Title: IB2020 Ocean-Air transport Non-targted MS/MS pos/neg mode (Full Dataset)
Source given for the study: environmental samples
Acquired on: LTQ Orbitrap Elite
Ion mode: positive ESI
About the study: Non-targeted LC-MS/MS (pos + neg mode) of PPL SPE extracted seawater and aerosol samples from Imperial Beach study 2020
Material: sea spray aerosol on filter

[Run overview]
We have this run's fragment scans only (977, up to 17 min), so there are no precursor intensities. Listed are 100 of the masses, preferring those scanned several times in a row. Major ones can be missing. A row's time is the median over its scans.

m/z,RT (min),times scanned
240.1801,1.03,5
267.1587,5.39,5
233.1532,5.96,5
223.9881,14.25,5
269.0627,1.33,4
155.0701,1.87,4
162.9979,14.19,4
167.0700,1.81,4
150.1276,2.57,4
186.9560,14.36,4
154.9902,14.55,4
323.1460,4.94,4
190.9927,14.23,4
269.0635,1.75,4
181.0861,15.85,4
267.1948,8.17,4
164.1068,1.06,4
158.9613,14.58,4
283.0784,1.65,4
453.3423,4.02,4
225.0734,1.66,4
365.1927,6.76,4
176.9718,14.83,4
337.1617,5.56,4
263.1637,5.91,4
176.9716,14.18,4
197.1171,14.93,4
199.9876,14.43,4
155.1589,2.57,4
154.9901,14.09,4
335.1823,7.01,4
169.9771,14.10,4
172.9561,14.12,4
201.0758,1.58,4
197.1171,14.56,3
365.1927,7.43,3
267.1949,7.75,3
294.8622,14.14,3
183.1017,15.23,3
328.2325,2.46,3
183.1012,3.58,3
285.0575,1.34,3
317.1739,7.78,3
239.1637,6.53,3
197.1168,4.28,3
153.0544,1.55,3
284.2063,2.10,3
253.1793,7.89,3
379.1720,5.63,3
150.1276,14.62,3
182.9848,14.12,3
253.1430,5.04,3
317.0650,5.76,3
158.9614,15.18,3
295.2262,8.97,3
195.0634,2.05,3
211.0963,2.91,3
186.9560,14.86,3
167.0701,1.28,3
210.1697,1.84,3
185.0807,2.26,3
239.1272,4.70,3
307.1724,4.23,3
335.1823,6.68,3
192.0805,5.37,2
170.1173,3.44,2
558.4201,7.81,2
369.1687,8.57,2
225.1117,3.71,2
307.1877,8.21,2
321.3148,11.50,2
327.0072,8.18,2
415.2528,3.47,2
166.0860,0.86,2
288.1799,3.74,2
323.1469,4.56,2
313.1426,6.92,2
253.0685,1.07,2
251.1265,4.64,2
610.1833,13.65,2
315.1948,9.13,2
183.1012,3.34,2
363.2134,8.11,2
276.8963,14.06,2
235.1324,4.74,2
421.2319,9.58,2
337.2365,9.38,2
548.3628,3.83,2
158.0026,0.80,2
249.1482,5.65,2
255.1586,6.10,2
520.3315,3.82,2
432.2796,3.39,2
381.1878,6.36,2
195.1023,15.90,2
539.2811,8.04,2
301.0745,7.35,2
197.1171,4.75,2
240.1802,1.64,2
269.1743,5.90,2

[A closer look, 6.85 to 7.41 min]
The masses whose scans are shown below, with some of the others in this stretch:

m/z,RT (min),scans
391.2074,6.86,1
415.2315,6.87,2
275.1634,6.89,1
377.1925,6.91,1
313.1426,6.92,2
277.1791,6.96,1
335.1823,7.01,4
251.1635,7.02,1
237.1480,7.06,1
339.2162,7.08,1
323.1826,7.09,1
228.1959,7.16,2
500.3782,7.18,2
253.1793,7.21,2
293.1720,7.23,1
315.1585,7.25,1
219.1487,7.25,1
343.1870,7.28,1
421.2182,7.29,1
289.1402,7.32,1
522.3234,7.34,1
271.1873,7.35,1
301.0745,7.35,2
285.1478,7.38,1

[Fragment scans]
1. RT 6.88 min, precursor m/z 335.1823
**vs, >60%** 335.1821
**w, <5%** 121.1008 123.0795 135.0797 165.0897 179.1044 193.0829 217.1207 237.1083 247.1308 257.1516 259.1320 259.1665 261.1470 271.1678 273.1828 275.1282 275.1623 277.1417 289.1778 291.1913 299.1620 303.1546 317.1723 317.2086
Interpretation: Best ion formula, uncertain: C17H28NaO5+. This scan alone may not settle the call.
Peak assignments: 335.1821: precursor; 317.1723: C17H26NaO4+ (H2O lost); 291.1913: C16H28NaO3+ (CO2 lost); 275.1623: C17H23O3+; 261.1470: C16H21O3+; 259.1665: C15H24NaO2+ (C2H4O3 lost); 237.1083: C11H18NaO4+ (C6H10O lost); 217.1207: C14H17O2+; 193.0829: C9H14NaO3+; 179.1044: C9H16NaO2+; 165.0897: C10H13O2+; 135.0797: C9H11O+; 123.0795: C8H11O+; 121.1008: C9H13+

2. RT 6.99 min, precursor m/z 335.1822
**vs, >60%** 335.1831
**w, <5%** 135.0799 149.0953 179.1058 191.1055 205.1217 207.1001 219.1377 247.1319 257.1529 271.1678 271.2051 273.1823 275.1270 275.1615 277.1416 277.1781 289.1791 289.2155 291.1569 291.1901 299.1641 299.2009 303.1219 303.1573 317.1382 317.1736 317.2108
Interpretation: Best ion formula, uncertain: C17H28NaO5+. This scan alone may not settle the call.

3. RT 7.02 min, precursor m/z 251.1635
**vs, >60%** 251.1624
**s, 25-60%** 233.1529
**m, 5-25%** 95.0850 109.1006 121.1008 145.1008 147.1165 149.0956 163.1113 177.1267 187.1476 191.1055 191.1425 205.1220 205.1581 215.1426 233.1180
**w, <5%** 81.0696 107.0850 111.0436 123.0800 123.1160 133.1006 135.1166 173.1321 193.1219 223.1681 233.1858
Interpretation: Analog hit: a known compound | CC(C(=O)O)=C1CCC2(C)CCC(=O)C(C)C2C1=O | [M+H]+ | delta -13.9793 | +H2 -O. (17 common, 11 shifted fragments) Likely C15H22O3, observed as [M+H]+. The link is tentative.
Peak assignments: 251.1624: precursor; 233.1529: C15H21O2+ (H2O lost); 223.1681: C14H23O2+ (CO lost); 215.1426: C15H19O+ (2 H2O lost); 205.1581: C14H21O+ (CH2O2 lost); 205.1220: C13H17O2+ (C2H6O lost); 191.1425: C13H19O+ (C2H4O2 lost); 191.1055: C12H15O2+ (C3H8O lost); 187.1476: C14H19+ (CH2O2 + H2O lost); 177.1267: C12H17O+ (C3H6O2 lost); 173.1321: C13H17+ (C2H6O3 lost); 163.1113: C11H15O+ (C4H8O2 lost); 149.0956: C10H13O+; 147.1165: C11H15+; 145.1008: C11H13+; 135.1166: C10H15+; 133.1006: C10H13+; 123.1160: C9H15+; 123.0800: C8H11O+; 121.1008: C9H13+; 109.1006: C8H13+; 107.0850: C8H11+; 95.0850: C7H11+; 81.0696: C6H9+

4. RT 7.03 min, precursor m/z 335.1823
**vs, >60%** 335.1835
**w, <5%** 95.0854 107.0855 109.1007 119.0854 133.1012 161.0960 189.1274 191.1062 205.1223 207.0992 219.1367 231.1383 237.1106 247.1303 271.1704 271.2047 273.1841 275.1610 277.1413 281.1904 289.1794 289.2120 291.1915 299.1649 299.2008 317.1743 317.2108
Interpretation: The ion is C17H28NaO5+.

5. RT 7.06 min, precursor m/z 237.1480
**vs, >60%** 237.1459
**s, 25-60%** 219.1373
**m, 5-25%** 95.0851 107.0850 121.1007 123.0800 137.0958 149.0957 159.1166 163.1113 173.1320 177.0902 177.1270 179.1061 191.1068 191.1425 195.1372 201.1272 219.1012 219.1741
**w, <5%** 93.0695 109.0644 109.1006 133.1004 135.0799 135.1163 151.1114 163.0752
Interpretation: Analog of Terrecyclic Acid (C=C1C(=O)CC2C3CCC(C(=O)O)C12CC3(C)C); mass difference -12.0000, -C. (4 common, 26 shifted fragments) That gives C14H20O3 ([M+H]+). Treat the relationship as a lead only.
Peak assignments: 237.1459: precursor; 219.1373: C14H19O2+ (H2O lost); 201.1272: C14H17O+ (2 H2O lost); 195.1372: C12H19O2+ (C2H2O lost); 191.1425: C13H19O+ (CH2O2 lost); 177.1270: C12H17O+ (C2H4O2 lost); 177.0902: C11H13O2+ (C3H8O lost); 173.1320: C13H17+ (CH2O2 + H2O lost); 163.1113: C11H15O+ (C3H6O2 lost); 163.0752: C10H11O2+ (C4H10O lost); 159.1166: C12H15+ (C2H6O3 lost); 149.0957: C10H13O+ (C4H8O2 lost); 135.1163: C10H15+; 135.0799: C9H11O+; 133.1004: C10H13+; 123.0800: C8H11O+; 121.1007: C9H13+; 109.1006: C8H13+; 109.0644: C7H9O+; 107.0850: C8H11+; 95.0851: C7H11+; 93.0695: C7H9+

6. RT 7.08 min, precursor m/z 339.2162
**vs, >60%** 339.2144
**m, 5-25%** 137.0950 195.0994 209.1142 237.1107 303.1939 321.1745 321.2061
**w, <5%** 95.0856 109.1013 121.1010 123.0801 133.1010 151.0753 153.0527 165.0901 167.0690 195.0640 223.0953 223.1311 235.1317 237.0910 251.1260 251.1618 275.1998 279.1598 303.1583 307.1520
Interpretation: Best ion formula, uncertain: C19H31O5+.
Peak assignments: 339.2144: precursor; 321.2061: C19H29O4+ (H2O lost); 303.1939: C19H27O3+ (2 H2O lost); 275.1998: C18H27O2+ (CH2O2 + H2O lost); 237.1107: C13H17O4+; 235.1317: C14H19O3+; 223.0953: C12H15O4+; 195.0640: C10H11O4+; 167.0690: C9H11O3+; 165.0901: C10H13O2+; 151.0753: C9H11O2+; 137.0950: C9H13O+; 133.1010: C10H13+; 123.0801: C8H11O+; 121.1010: C9H13+; 109.1013: C8H13+; 95.0856: C7H11+

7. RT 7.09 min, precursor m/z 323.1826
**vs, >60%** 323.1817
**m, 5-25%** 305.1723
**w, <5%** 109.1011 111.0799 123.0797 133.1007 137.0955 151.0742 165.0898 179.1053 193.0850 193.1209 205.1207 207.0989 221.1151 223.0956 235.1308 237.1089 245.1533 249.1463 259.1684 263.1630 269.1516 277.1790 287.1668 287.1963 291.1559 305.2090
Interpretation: Best ion formula, uncertain: C16H28NaO5+. This scan alone may not settle the call.
Peak assignments: 323.1817: precursor; 305.1723: C16H26NaO4+ (H2O lost); 291.1559: C15H24NaO4+ (CH4O lost); 263.1630: C16H23O3+; 249.1463: C13H22NaO3+ (C3H6O2 lost); 245.1533: C16H21O2+; 237.1089: C11H18NaO4+ (C5H10O lost); 221.1151: C11H18NaO3+; 207.0989: C10H16NaO3+; 193.1209: C12H17O2+; 179.1053: C11H15O2+; 165.0898: C10H13O2+; 151.0742: C9H11O2+; 137.0955: C9H13O+; 133.1007: C10H13+; 123.0797: C8H11O+; 111.0799: C7H11O+; 109.1011: C8H13+

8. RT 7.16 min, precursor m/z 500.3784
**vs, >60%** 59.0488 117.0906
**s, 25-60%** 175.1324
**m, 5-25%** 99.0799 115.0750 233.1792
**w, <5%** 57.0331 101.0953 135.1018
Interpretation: [M+NH4]+ of C24H50O9, probably PPG (8), CC(O)COC(C)COC(C)COC(C)COC(C)COC(C)COC(C)COC(C)CO.
Ranked candidates for C24H50O9 [M+NH4]+: PPG (8), CC(O)COC(C)COC(C)COC(C)COC(C)COC(C)COC(C)COC(C)CO, p=71%; CC(O)COC(C)COC(C)COC(C)COCC(C)OCC(C)OCC(C)OCC(C)O, p=6%; not listed, p=23%
Peak assignments: 175.1324: C9H19O3+; 117.0906: C6H13O2+; 115.0750: C6H11O2+; 99.0799: C6H11O+; 59.0488: C3H7O+; 57.0331: C3H5O+

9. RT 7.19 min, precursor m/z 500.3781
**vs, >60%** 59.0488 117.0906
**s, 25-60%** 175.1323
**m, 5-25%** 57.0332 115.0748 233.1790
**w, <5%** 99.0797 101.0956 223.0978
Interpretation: [M+NH4]+ of C24H50O9, probably PPG (8), CC(O)COC(C)COC(C)COC(C)COC(C)COC(C)COC(C)COC(C)CO.
Ranked candidates for C24H50O9 [M+NH4]+: PPG (8), CC(O)COC(C)COC(C)COC(C)COC(C)COC(C)COC(C)COC(C)CO, p=71%; CC(O)COC(C)COC(C)COC(C)COCC(C)OCC(C)OCC(C)OCC(C)O, p=6%; not listed, p=23%
Peak assignments: 175.1323: C9H19O3+; 117.0906: C6H13O2+; 115.0748: C6H11O2+; 59.0488: C3H7O+; 57.0332: C3H5O+

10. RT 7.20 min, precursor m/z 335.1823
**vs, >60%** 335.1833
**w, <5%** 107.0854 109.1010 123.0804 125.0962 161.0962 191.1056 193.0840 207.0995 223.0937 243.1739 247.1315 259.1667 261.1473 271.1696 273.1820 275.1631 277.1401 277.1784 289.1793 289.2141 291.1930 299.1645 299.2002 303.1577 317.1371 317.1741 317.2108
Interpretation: Best ion formula, uncertain: C17H28NaO5+. This scan alone may not settle the call.
Peak assignments: 335.1833: precursor; 291.1930: C16H28NaO3+ (CO2 lost); 277.1784: C17H25O3+; 277.1401: C14H22NaO4+ (C3H6O lost); 275.1631: C17H23O3+; 273.1820: C16H26NaO2+ (CH2O3 lost); 261.1473: C16H21O3+; 259.1667: C15H24NaO2+ (C2H4O3 lost); 247.1315: C15H19O3+; 243.1739: C17H23O+; 223.0937: C10H16NaO4+; 207.0995: C10H16NaO3+; 191.1056: C12H15O2+; 161.0962: C11H13O+; 125.0962: C8H13O+; 123.0804: C8H11O+; 109.1010: C8H13+; 107.0854: C8H11+

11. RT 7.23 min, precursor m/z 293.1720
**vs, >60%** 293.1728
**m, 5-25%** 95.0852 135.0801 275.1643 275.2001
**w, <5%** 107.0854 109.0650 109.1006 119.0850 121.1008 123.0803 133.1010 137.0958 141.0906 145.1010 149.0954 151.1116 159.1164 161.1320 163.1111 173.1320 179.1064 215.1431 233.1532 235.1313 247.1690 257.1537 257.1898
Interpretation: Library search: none. No confident formula. Small ions: 151.1116 C10H15O+, 141.0906 C8H13O2+, 137.0958 C9H13O+, 123.0803 C8H11O+, 121.1008 C9H13+, 109.1006 C8H13+, 109.0650 C7H9O+, 107.0854 C8H11+, 95.0852 C7H11+.

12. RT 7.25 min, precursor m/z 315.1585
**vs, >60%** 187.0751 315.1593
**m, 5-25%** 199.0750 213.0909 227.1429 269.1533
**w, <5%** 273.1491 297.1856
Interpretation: The ion is C19H23O4+. Likely class: Prenol lipids.
Peak assignments: 315.1593: precursor; 269.1533: C18H21O2+ (CH2O2 lost); 227.1429: C16H19O+ (C3H4O3 lost); 213.0909: C14H13O2+; 199.0750: C13H11O2+; 187.0751: C12H11O2+

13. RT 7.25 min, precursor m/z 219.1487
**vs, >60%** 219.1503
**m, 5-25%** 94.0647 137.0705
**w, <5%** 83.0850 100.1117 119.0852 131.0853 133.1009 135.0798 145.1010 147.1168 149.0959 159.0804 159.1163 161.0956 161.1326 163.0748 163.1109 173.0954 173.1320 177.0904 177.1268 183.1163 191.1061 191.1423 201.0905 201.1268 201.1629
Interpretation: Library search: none. Candidate ion formulas, none certain: C13H19N2O+ 0.46. Small ions: 173.1320 C13H17+, 163.1109 C11H15O+, 159.1163 C12H15+, 149.0959 C10H13O+, 145.1010 C11H13+, 137.0705 C7H9N2O+, 135.0798 C9H11O+, 133.1009 C10H13+, 131.0853 C10H11+, 100.1117 C6H14N+, 94.0647 C6H8N+, 83.0850 C6H11+.

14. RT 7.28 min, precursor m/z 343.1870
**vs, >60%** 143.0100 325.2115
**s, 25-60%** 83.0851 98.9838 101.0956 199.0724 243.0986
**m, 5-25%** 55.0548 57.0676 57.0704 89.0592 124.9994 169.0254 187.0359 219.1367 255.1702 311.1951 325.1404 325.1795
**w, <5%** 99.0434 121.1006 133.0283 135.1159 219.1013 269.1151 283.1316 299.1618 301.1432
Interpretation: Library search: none. No confident formula. Small ions: 101.0956 C6H13O+, 89.0592 C4H9O2+, 83.0851 C6H11+.

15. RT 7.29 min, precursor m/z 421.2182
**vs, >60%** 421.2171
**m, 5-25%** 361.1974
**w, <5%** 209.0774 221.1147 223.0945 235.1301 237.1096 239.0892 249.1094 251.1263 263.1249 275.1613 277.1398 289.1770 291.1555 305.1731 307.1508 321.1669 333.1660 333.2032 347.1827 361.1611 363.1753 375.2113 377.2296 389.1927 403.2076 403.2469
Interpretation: Likely formula C21H34O7 ([M+Na]+, ion C21H34NaO7+).
Peak assignments: 421.2171: precursor; 403.2076: C21H32NaO6+ (H2O lost); 389.1927: C20H30NaO6+ (CH4O lost); 377.2296: C20H34NaO5+ (CO2 lost); 361.1974: C19H30NaO5+ (C2H4O2 lost); 361.1611: C18H26NaO6+ (C3H8O lost); 347.1827: C18H28NaO5+ (C3H6O2 lost); 333.2032: C18H30NaO4+ (C3H4O3 lost); 333.1660: C17H26NaO5+ (C4H8O2 lost); 321.1669: C16H26NaO5+; 307.1508: C15H24NaO5+; 305.1731: C18H25O4+; 291.1555: C15H24NaO4+; 289.1770: C16H26NaO3+; 277.1398: C14H22NaO4+; 275.1613: C15H24NaO3+; 263.1249: C13H20NaO4+; 251.1263: C14H19O4+; 249.1094: C12H18NaO4+; 239.0892: C10H16NaO5+; 237.1096: C11H18NaO4+; 235.1301: C12H20NaO3+; 221.1147: C11H18NaO3+; 209.0774: C9H14NaO4+

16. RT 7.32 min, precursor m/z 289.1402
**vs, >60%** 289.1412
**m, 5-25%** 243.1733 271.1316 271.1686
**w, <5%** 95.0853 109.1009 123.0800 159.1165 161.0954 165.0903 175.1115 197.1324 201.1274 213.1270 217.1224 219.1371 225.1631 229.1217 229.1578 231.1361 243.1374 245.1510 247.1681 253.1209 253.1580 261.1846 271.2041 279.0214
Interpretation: Best ion formula, uncertain: C15H22NaO4+. This scan alone may not settle the call.

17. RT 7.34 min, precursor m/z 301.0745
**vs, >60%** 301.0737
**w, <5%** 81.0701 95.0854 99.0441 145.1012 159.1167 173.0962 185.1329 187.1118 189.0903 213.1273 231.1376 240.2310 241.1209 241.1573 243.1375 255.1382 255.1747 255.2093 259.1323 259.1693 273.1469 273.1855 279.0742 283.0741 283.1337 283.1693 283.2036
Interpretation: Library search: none. No confident formula. Small ions: 159.1167 C12H15+, 145.1012 C11H13+, 99.0441 C5H7O2+, 95.0854 C7H11+, 81.0701 C6H9+.

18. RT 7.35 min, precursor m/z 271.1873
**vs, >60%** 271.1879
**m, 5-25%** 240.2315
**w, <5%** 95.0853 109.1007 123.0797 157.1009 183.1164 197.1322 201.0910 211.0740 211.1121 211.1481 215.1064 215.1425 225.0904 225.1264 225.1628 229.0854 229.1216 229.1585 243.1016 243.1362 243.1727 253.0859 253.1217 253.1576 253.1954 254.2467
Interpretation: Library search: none. No confident formula.

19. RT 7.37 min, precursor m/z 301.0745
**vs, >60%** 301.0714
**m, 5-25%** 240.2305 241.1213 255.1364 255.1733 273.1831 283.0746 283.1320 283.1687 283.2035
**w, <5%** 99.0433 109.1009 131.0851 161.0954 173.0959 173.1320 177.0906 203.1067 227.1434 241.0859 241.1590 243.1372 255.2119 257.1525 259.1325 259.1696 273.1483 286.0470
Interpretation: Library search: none. No confident formula. Small ions: 131.0851 C10H11+, 109.1009 C8H13+.

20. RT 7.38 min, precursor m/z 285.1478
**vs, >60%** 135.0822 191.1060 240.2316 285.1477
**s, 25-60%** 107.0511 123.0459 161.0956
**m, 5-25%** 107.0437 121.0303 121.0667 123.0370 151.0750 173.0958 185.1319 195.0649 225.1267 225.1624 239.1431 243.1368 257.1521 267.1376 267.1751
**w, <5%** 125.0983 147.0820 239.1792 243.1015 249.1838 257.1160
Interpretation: Best ion formula, uncertain: C18H21O3+. The call may need more than this one scan.

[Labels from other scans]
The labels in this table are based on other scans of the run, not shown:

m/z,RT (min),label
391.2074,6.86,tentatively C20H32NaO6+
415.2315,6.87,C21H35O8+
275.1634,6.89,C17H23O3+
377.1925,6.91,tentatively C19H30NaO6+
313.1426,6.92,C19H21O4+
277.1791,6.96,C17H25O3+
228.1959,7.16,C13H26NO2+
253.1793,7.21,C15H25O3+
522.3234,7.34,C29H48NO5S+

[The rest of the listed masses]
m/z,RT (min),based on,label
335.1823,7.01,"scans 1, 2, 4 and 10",tentatively C17H28NaO5+
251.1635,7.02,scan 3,probably C15H22O3 [M+H]+
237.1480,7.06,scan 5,probably C14H20O3 [M+H]+
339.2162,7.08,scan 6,tentatively C19H31O5+
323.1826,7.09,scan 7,tentatively C16H28NaO5+
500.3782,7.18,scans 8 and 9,"likely PPG (8), C24H50O9 [M+NH4]+, usually a lab contaminant"
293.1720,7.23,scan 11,no label
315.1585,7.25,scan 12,C19H23O4+
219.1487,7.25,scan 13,no label
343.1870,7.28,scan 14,no label
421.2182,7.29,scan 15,probably C21H34O7 [M+Na]+
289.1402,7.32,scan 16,tentatively C15H22NaO4+
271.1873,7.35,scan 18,no label
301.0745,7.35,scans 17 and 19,no label
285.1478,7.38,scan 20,tentatively C18H21O3+